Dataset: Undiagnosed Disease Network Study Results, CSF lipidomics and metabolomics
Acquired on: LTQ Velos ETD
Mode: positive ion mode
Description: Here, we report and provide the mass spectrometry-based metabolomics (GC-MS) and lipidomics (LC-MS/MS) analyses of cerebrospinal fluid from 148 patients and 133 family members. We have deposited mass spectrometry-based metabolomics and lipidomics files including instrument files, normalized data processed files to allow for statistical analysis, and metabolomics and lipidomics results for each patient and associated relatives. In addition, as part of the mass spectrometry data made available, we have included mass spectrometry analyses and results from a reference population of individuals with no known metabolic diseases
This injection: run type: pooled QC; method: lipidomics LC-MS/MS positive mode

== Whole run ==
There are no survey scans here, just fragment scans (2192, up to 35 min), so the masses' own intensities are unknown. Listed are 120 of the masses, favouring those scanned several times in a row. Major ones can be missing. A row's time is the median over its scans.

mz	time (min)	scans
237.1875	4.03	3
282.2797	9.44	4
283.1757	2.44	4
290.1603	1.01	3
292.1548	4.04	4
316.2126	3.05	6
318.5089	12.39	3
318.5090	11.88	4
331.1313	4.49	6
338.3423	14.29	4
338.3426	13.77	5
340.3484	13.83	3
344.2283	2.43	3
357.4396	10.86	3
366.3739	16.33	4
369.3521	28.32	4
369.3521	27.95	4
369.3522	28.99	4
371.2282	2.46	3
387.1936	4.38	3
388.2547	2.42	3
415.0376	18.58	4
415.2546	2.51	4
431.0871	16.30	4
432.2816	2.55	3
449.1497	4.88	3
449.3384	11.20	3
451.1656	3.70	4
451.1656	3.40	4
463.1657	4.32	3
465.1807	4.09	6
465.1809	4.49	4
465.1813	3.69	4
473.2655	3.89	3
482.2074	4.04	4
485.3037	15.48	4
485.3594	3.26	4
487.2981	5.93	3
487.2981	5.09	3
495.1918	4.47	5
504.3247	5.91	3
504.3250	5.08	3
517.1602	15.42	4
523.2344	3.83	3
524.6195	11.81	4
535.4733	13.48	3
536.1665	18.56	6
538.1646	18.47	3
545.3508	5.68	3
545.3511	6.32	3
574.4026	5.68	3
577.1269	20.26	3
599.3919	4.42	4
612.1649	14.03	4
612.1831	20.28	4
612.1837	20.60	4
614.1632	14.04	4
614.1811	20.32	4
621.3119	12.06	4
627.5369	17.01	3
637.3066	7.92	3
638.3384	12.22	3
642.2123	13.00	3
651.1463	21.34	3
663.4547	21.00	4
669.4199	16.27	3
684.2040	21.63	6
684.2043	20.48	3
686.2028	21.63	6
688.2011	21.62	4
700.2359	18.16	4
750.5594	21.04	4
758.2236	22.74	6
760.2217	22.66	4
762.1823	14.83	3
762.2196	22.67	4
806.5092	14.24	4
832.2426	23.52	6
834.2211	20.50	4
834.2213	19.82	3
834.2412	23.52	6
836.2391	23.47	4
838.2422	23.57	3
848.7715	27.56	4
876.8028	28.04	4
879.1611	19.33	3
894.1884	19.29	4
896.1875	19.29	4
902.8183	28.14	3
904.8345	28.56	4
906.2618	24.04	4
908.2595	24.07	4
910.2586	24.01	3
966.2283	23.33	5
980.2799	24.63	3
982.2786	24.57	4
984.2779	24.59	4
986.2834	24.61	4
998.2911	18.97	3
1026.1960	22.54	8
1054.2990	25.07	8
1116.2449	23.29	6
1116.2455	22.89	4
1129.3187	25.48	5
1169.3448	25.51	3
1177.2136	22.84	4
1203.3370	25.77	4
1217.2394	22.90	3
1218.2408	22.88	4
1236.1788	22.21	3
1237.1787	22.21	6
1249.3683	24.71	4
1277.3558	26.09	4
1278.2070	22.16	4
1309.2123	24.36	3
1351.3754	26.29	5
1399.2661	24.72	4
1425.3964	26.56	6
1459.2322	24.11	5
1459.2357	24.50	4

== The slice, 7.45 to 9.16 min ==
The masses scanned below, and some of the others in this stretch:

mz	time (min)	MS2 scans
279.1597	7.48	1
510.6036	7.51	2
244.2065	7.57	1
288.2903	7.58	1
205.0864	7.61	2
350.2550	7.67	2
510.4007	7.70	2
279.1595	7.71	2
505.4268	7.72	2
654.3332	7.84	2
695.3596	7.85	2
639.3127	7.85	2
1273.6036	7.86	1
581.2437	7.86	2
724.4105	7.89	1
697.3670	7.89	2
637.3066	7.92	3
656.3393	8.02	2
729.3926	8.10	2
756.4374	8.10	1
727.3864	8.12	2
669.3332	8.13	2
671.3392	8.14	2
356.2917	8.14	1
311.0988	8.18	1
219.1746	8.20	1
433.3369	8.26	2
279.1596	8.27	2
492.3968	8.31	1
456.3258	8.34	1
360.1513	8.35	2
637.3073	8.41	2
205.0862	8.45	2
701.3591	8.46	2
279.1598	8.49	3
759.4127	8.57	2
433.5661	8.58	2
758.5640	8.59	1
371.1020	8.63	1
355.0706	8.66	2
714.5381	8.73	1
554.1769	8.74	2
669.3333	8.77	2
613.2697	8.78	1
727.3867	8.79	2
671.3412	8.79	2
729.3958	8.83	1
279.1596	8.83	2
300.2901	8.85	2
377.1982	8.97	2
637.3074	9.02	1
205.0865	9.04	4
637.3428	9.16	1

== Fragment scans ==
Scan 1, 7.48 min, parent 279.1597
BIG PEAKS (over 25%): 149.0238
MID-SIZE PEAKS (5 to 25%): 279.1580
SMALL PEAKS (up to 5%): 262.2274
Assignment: [M+H]+ of C16H22O4; a weak lead is Dibutyl phthalate, CCCCOC(=O)c1ccccc1C(=O)OCCCC or something close to it.
Annotated peaks: m/z 149.0238 C8H5O3+; m/z 279.1580 C16H23O4+ (precursor)

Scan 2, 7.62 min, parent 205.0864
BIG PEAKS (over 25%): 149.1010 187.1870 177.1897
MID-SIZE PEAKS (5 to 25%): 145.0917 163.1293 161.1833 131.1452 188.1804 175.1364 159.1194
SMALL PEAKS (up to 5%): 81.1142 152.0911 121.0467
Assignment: Best ion formula, uncertain: C12H13O3+. A better scan would help confirm this. Much of the strong signal is not assigned to this ion.

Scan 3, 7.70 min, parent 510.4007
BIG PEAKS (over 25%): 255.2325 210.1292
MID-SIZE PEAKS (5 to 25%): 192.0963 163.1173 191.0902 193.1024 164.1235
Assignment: The ion is C26H56NO8+. Class: Fatty Acyls.
Annotated peaks: m/z 210.1292 C15H16N+; m/z 255.2325 C16H31O2+

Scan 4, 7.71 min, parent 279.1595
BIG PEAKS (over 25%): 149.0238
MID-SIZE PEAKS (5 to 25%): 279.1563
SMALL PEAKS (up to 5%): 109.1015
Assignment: [M+H]+ of C16H22O4; a weak lead is Dibutyl phthalate, CCCCOC(=O)c1ccccc1C(=O)OCCCC or something close to it. Class: Benzene and substituted derivatives.
Annotated peaks: m/z 149.0238 C8H5O3+

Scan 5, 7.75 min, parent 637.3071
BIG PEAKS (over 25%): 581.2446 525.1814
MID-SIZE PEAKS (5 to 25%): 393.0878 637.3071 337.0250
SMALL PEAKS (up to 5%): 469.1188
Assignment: Losses from the precursor: C4H8 to 581.2446. Tentative formulas, best first: C29H49O15+, score 0.88. Top candidate: [M+H]+ of C29H48O15. Under C29H49O15+: fragment formulas: 581.2446 C25H41O15+, 525.1814 C21H33O15+, 469.1188 C17H25O15+, 393.0878 C11H21O15+.

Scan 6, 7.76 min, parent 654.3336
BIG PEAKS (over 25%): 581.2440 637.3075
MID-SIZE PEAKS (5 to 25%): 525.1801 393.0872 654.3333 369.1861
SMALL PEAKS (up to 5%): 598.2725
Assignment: Best ion formula, uncertain: C33H54NO8P2+.
Annotated peaks: m/z 393.0872 C15H23O8P2+; m/z 525.1801 C25H35O8P2+; m/z 581.2440 C29H43O8P2+ loss of C4H11N; m/z 598.2725 C29H46NO8P2+ loss of C4H8; m/z 637.3075 C33H51O8P2+ loss of NH3; m/z 654.3333 C33H54NO8P2+ (precursor)
Chance of each structure for C33H50O8P2 [M+NH4]+: 33% CC(C)(C)c1ccc(OP2(=O)OCC3(CO2)COP(=O)(Oc2ccc(C(C)(C)C)cc2C(C)(C)C)OC3)c(C(C)(C)C)c1; 67% not listed

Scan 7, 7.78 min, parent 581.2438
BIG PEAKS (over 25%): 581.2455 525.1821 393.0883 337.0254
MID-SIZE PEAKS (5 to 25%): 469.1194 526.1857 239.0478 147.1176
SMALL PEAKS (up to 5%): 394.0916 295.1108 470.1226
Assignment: Losses from the precursor: C4H8 to 525.1821. By mass alone: 147.1176 C11H15+. Tentative formulas, best first: C30H37N4O6S+, score 0.08.

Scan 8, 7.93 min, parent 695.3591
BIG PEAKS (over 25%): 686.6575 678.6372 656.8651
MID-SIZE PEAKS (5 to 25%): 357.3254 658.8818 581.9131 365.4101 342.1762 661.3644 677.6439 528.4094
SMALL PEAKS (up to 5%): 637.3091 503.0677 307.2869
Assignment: Best ion formula, uncertain: C35H57N2O8P2+. This ion alone may not settle the call. Much of the strong signal is not assigned to this ion.

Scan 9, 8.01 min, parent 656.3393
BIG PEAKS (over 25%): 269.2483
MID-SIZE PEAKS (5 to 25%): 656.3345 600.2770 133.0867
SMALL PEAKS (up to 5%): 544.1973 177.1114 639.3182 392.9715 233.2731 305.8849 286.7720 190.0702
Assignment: Losses from the precursor: C4H8 to 600.2770. By mass alone: 133.0867 C6H13O3+.

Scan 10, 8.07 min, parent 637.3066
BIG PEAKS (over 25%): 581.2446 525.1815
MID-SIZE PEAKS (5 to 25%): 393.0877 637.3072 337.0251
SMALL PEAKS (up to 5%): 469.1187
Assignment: Best ion formula, uncertain: C33H51O8P2+. This ion alone may not settle the call.
Annotated peaks: m/z 337.0251 C11H15O8P2+; m/z 393.0877 C15H23O8P2+; m/z 469.1187 C21H27O8P2+; m/z 525.1815 C25H35O8P2+; m/z 581.2446 C29H43O8P2+ loss of C4H8; m/z 637.3072 C33H51O8P2+ (precursor)

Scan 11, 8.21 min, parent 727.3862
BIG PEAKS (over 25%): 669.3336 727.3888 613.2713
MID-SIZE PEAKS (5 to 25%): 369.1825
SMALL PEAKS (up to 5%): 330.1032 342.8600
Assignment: Tentative formulas, best first: C32H59N2O16+, score 0.09.

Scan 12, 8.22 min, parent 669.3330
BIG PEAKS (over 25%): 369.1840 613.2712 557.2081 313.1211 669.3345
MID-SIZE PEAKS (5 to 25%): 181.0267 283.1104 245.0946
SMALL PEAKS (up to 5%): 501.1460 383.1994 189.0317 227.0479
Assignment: Losses from the precursor: C4H8 to 613.2712. Tentative formulas, best first: C34H55O9P2+, score 0.20.

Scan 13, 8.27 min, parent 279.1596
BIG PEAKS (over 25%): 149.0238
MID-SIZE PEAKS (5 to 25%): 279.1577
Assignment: C16H23O4+; most likely C16H22O4 as [M+H]+. No structure assigned.
Annotated peaks: m/z 149.0238 C8H5O3+; m/z 279.1577 C16H23O4+ (precursor)
Chance of each structure for C16H22O4 [M+H]+: 47% Dibutyl phthalate, CCCCOC(=O)c1ccccc1C(=O)OCCCC; 7% Diisobutyl phthalate, CC(C)COC(=O)c1ccccc1C(=O)OCC(C)C; 5% Octyl hydrogen phthalate, CCCCCCCCOC(=O)c1ccccc1C(=O)O; 41% not listed

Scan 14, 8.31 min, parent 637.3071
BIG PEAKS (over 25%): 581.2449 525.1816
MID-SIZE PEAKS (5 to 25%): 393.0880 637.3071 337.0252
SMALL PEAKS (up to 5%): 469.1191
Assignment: Losses from the precursor: C4H8 to 581.2449. Tentative formulas, best first: C29H49O15+, score 0.88. Top candidate: [M+H]+ of C29H48O15. Under C29H49O15+: fragments: 581.2449 C25H41O15+, 525.1816 C21H33O15+, 469.1191 C17H25O15+, 393.0880 C11H21O15+.

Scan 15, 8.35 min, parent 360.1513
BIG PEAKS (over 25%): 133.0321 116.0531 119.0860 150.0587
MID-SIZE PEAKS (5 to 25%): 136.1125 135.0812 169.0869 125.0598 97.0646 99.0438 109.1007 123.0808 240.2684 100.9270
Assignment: By mass alone: 136.1125 C9H14N+, 135.0812 C9H11O+, 125.0598 C7H9O2+, 123.0808 C8H11O+, 119.0860 C9H11+. Tentative formulas, best first: C15H27N3O3PS+, score 0.30.

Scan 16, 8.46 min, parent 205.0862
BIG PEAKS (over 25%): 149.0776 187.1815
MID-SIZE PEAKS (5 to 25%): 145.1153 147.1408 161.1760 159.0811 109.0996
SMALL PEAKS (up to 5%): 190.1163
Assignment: Best ion formula, uncertain: C12H13O3+. A better scan would help confirm this. Much of the strong signal is not assigned to this ion.

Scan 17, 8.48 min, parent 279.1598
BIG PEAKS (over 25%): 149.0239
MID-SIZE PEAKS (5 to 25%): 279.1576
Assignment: C16H23O4+; most likely C16H22O4 as [M+H]+. No structure assigned. A better scan would help confirm this.
Annotated peaks: m/z 149.0239 C8H5O3+; m/z 279.1576 C16H23O4+ (precursor)
Chance of each structure for C16H22O4 [M+H]+: 26% Dibutyl phthalate, CCCCOC(=O)c1ccccc1C(=O)OCCCC; 7% Diisobutyl phthalate, CC(C)COC(=O)c1ccccc1C(=O)OCC(C)C; 5% Octyl hydrogen phthalate, CCCCCCCCOC(=O)c1ccccc1C(=O)O; 62% not listed

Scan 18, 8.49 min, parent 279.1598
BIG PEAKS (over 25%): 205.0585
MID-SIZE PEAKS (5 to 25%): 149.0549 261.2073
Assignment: The ion is C16H23O4+. A better scan would help confirm this. Much of the strong signal is not assigned to this ion.

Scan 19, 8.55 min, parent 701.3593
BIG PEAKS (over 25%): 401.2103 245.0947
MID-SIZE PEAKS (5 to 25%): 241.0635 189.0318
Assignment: Best ion formula, uncertain: C35H59O10P2+.
Annotated peaks: m/z 189.0318 C7H10O4P+; m/z 241.0635 C11H14O4P+; m/z 245.0947 C11H18O4P+; m/z 401.2103 C20H34O6P+

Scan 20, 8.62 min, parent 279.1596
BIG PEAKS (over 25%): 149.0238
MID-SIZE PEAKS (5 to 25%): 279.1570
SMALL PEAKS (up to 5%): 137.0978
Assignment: [M+H]+ of C16H22O4; a weak lead is Dibutyl phthalate, CCCCOC(=O)c1ccccc1C(=O)OCCCC or something close to it. Class: Benzene and substituted derivatives.
Annotated peaks: m/z 149.0238 C8H5O3+; m/z 279.1570 C16H23O4+ (precursor)

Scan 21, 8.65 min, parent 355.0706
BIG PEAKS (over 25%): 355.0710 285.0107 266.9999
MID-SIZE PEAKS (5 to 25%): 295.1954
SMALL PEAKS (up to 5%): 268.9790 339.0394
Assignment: Reads as siloxane background ion.

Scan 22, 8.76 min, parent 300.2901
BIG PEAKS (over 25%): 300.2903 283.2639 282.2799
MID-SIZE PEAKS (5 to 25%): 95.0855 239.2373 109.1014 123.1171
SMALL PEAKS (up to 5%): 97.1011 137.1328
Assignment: Likely Palmitoylethanolamide, CCCCCCCCCCCCCCCC(=O)NCCO or a close isomer (C18H37NO2, [M+H]+).
Annotated peaks: m/z 95.0855 C7H11+; m/z 109.1014 C8H13+; m/z 123.1171 C9H15+; m/z 239.2373 C16H31O+ loss of C2H7NO; m/z 282.2799 C18H36NO+ loss of H2O; m/z 283.2639 C18H35O2+ loss of NH3; m/z 300.2903 C18H38NO2+ (precursor)

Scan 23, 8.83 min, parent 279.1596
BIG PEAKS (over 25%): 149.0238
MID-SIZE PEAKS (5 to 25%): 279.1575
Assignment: [M+H]+ of C16H22O4; a weak lead is Dibutyl phthalate, CCCCOC(=O)c1ccccc1C(=O)OCCCC or something close to it.
Annotated peaks: m/z 149.0238 C8H5O3+; m/z 279.1575 C16H23O4+ (precursor)

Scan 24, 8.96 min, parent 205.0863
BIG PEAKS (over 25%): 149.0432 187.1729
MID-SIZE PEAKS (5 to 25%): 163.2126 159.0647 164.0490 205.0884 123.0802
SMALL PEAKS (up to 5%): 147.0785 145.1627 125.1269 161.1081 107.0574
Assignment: Best ion formula, uncertain: C12H13O3+. A better scan would help confirm this. Much of the strong signal is not assigned to this ion.

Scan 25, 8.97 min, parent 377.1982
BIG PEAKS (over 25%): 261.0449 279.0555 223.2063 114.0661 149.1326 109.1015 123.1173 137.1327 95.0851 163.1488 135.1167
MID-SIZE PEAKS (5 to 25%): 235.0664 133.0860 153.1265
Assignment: By mass alone: 163.1488 C12H19+, 149.1326 C11H17+, 137.1327 C10H17+, 135.1167 C10H15+, 133.0860 C6H13O3+, 123.1173 C9H15+, 114.0661 C4H8N3O+, 109.1015 C8H13+. Often a marker: 133.0860 (polyethylene glycol unit); isomers are possible.

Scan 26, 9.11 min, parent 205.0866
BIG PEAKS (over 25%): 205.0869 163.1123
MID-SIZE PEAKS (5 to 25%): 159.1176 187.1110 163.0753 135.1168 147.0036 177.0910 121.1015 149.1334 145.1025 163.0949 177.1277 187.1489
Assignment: Best ion formula, uncertain: C12H13O3+. A better scan would help confirm this.

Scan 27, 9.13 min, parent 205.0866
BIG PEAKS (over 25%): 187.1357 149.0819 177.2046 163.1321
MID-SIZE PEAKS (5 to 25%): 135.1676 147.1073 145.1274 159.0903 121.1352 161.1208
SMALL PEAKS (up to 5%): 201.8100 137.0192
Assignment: Best ion formula, uncertain: C12H13O3+. A better scan would help confirm this. Much of the strong signal is not assigned to this ion.

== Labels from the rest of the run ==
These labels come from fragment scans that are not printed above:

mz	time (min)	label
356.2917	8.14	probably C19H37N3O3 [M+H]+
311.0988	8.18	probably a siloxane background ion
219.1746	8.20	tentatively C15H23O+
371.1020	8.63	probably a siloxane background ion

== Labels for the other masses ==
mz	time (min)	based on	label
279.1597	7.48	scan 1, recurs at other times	tentatively Dibutyl phthalate or an isomer, C16H22O4 [M+H]+, usually a lab contaminant (perhaps background, or a peak's tail)
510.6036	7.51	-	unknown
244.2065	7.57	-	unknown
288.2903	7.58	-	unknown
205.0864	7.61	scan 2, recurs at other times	tentatively C12H13O3+ (the spectrum may be mixed) (perhaps background, or a peak's tail)
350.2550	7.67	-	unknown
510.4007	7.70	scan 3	C26H56NO8+
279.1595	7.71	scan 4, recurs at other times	tentatively Dibutyl phthalate or an isomer, C16H22O4 [M+H]+, usually a lab contaminant (perhaps background, or a peak's tail)
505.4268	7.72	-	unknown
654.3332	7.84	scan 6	tentatively C33H54NO8P2+
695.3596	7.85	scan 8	tentatively C35H57N2O8P2+ (the spectrum may be mixed)
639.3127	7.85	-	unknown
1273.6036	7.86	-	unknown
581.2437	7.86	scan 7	unknown
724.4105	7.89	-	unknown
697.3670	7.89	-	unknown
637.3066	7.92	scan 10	tentatively C33H51O8P2+
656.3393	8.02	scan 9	unknown
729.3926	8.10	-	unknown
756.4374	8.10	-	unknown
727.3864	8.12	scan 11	unknown
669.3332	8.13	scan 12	unknown
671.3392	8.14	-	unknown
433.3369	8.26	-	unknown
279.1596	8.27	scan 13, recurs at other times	probably C16H22O4 [M+H]+ (perhaps background, or a peak's tail)
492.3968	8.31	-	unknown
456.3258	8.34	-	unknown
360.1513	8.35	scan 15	unknown
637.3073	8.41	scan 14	unknown
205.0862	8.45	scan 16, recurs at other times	tentatively C12H13O3+ (the spectrum may be mixed) (perhaps background, or a peak's tail)
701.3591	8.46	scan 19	tentatively C35H59O10P2+
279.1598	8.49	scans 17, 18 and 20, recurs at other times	tentatively Dibutyl phthalate or an isomer, C16H22O4 [M+H]+, usually a lab contaminant (perhaps background, or a peak's tail)
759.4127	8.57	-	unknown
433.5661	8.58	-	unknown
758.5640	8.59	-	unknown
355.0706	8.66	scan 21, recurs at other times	probably a siloxane background ion (perhaps background, or a peak's tail)
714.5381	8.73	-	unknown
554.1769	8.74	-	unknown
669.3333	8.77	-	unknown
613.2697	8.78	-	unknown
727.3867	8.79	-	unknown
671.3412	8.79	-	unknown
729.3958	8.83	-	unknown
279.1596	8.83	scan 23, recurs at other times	tentatively Dibutyl phthalate or an isomer, C16H22O4 [M+H]+, usually a lab contaminant (perhaps background, or a peak's tail)
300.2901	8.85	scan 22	likely Palmitoylethanolamide or an isomer, C18H37NO2 [M+H]+
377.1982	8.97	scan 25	unknown
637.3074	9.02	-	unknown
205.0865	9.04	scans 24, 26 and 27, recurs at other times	tentatively C12H13O3+ (the spectrum may be mixed) (perhaps background, or a peak's tail)
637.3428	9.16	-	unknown